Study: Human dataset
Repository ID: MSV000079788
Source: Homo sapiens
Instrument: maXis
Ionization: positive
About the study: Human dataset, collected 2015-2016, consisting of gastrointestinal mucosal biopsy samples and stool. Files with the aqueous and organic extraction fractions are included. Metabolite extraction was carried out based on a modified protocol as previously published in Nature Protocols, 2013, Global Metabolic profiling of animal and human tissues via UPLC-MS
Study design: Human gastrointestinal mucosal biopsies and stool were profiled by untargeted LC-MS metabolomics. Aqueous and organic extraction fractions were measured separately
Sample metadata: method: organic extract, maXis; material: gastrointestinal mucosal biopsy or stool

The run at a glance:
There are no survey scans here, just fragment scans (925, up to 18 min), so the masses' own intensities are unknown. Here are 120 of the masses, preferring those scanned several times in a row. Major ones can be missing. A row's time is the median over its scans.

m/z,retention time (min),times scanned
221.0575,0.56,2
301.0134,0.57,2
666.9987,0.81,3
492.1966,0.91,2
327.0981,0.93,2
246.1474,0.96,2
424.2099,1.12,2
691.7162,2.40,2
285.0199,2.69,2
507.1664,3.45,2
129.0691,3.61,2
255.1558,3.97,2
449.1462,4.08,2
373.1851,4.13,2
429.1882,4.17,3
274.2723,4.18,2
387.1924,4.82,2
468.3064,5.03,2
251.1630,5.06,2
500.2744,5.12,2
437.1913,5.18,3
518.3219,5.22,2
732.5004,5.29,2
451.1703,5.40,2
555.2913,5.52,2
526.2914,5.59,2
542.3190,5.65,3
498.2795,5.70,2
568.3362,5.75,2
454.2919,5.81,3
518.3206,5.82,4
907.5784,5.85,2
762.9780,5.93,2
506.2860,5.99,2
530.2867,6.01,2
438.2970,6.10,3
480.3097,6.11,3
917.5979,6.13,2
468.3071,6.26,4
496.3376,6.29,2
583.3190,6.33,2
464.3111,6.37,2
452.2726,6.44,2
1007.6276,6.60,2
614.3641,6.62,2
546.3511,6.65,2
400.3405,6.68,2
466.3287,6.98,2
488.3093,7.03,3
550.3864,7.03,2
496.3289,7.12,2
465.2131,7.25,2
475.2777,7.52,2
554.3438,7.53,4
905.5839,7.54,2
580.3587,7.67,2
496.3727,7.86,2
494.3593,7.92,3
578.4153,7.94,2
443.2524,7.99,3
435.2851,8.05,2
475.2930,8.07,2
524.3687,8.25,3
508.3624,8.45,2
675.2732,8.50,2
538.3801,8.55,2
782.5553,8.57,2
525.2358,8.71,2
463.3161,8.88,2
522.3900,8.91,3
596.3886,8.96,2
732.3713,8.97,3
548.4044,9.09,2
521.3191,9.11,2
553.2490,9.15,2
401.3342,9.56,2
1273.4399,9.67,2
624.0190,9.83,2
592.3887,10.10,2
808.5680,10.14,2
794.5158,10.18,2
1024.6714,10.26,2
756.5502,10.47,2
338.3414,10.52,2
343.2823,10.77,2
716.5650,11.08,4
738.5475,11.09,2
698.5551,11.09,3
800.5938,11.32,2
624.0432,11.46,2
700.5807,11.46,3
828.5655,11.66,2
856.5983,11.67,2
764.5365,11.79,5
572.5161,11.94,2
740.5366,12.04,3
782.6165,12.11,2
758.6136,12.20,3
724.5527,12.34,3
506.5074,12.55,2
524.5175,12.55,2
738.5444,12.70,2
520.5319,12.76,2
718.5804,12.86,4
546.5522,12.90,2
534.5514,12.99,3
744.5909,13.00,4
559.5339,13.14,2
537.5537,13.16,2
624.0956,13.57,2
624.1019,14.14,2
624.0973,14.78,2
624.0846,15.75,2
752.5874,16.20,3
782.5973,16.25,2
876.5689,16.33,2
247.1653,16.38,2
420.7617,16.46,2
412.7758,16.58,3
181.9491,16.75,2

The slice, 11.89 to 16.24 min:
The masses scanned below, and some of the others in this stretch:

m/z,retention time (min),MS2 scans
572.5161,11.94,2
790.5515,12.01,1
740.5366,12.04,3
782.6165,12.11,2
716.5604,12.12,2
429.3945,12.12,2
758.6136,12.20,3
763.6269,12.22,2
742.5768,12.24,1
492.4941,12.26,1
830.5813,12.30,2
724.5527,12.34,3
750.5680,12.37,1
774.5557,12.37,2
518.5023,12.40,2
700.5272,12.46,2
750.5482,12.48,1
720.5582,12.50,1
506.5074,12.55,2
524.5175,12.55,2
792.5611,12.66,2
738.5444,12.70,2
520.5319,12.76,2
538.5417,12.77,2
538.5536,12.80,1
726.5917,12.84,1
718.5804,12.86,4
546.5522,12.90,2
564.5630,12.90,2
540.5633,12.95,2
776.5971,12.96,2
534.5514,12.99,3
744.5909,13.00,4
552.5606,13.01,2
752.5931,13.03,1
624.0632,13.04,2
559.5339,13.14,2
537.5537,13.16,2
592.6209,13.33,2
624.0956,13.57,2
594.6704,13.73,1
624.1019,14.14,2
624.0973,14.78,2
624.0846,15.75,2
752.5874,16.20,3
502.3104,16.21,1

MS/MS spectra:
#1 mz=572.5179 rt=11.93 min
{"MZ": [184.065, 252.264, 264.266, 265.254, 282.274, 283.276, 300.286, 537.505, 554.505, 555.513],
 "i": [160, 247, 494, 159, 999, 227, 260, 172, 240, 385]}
Neutral losses: H2O to 554.505.

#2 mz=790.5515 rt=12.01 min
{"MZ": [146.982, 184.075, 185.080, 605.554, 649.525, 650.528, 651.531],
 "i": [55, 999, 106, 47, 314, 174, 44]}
Best ion formula, uncertain: C42H81NO10P+. Likely class: Glycerophospholipids.
Peak formulas, by exact mass:
- 184.075 = C12H10NO+
- 605.554 = C36H78O4P+

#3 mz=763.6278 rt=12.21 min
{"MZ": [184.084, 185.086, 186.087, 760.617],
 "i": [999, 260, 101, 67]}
Tentatively the lipid PC O-34:1 (C42H84NO7P, [M+NH4]+).

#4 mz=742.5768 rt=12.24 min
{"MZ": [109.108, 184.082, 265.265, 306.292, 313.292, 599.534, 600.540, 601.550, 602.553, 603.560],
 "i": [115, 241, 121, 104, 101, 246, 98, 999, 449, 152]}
C42H81NO7P+; most likely C42H80NO7P as [M+H]+. No structure assigned.
Peak formulas, by exact mass:
- 599.534 = C40H71O3+
- 601.550 = C40H73O3+

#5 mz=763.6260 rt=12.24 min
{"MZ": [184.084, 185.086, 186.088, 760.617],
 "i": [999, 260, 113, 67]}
Tentatively the lipid PC O-34:1 (C42H84NO7P, [M+NH4]+).

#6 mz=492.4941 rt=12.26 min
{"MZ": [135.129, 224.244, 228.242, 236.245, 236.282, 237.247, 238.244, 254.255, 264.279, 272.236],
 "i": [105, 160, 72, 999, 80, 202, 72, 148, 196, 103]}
No annotation.

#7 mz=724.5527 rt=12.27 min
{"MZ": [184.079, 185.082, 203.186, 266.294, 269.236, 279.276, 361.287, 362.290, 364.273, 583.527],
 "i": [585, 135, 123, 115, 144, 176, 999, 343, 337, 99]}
No confident match or formula.

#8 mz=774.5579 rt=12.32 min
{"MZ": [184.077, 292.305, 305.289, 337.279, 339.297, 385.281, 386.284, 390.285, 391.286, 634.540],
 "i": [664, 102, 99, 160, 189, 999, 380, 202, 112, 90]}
Best ion formula, uncertain: C42H81NO9P+. A better scan would help confirm this.
Peak formulas, by exact mass:
- 385.281 = C22H42O3P+
- 390.285 = C20H40NO6+
- 634.540 = C39H72NO5+

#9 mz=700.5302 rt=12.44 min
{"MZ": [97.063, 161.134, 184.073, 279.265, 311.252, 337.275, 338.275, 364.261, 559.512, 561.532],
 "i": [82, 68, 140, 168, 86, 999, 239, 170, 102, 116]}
Best ion formula, uncertain: C39H75NO7P+.
Peak formulas, by exact mass:
- 97.063 = C6H9O+
- 184.073 = C5H15NO4P+
- 279.265 = C19H35O+

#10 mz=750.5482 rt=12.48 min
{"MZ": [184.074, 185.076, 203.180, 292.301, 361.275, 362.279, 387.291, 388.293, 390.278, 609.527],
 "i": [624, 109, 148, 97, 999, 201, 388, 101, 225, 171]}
Composition C43H77NO7P+; not identified further. Likely class: Glycerophospholipids.
Peak formulas, by exact mass:
- 203.180 = C15H23+

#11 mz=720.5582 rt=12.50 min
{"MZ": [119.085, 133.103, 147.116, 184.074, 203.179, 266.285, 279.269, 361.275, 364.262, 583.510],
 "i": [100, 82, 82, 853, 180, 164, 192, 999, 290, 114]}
C39H79NO8P+; most likely C39H78NO8P as [M+H]+. No structure assigned.
Peak formulas, by exact mass:
- 119.085 = C9H11+
- 147.116 = C11H15+
- 203.179 = C15H23+
- 266.285 = C18H36N+
- 279.269 = C19H35O+

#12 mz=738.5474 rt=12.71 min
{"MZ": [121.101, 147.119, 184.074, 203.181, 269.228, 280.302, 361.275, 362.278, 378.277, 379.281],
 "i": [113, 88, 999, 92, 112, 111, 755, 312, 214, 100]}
Best ion formula, uncertain: C42H77NO7P+. A better scan would help confirm this.
Peak formulas, by exact mass:
- 121.101 = C9H13+

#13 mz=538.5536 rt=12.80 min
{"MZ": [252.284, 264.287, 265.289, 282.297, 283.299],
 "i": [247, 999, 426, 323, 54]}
Best ion formula, uncertain: C35H72NO2+. A better scan would help confirm this. Much of the strong signal is not assigned to this ion.

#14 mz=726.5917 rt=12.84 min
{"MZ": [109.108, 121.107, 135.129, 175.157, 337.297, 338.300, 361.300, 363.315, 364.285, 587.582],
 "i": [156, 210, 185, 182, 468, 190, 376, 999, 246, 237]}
No annotation.

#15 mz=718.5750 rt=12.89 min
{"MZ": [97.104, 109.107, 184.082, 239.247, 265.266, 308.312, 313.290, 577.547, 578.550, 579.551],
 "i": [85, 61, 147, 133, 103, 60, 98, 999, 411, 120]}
C40H81NO7P+; most likely C40H80NO7P as [M+H]+. No structure assigned. A better scan would help confirm this.
Peak formulas, by exact mass:
- 313.290 = C23H37+

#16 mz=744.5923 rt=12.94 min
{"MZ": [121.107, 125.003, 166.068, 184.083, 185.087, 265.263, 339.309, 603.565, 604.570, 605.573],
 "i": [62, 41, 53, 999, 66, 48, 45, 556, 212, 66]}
Best ion formula, uncertain: C42H83NO7P+. A better scan would help confirm this.

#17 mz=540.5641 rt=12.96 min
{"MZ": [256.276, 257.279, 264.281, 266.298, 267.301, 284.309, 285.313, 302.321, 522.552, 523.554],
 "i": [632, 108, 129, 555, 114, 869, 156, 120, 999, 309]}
Best ion formula, uncertain: C35H74NO2+.

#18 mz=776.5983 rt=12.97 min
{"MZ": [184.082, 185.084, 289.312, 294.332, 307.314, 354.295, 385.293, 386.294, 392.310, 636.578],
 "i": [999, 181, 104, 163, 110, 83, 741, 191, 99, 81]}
Tentatively the lipid PC 34:2 (C42H80NO8P, [M+NH4]+). The selected precursor is its M+1 isotope peak.

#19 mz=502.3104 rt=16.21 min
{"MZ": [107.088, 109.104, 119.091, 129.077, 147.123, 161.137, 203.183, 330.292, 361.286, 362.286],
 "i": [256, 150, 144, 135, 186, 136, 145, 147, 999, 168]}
Low-mass fragments fit 147.123 C5H15N4O+.

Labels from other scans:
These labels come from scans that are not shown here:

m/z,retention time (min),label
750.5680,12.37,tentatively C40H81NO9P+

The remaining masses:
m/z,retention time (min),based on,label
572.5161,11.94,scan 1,unknown
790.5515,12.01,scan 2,tentatively C42H81NO10P+
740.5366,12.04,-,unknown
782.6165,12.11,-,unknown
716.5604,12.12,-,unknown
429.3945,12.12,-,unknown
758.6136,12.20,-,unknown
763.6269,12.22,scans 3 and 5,"tentatively PC O-34:1, C42H84NO7P [M+NH4]+"
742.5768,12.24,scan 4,probably C42H80NO7P [M+H]+
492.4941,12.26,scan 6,unknown
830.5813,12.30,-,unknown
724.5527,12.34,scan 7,unknown
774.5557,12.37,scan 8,tentatively C42H81NO9P+
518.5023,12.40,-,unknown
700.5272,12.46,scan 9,tentatively C39H75NO7P+
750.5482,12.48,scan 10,C43H77NO7P+
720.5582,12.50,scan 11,probably C39H78NO8P [M+H]+
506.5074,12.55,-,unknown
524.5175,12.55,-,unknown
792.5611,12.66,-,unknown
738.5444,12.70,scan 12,tentatively C42H77NO7P+
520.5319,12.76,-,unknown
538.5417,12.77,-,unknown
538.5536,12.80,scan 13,tentatively C35H72NO2+ (the spectrum may be mixed)
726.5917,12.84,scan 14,unknown
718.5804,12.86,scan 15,probably C40H80NO7P [M+H]+
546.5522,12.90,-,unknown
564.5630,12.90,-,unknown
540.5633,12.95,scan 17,tentatively C35H74NO2+
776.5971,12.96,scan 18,perhaps an isotope peak of C42H84N2O8P+
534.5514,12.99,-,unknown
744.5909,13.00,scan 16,tentatively C42H83NO7P+
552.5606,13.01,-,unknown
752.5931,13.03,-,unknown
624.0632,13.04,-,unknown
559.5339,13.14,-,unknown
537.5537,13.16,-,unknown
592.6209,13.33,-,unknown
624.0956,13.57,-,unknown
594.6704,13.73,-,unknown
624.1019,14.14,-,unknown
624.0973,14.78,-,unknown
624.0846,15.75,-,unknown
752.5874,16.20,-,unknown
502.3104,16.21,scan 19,unknown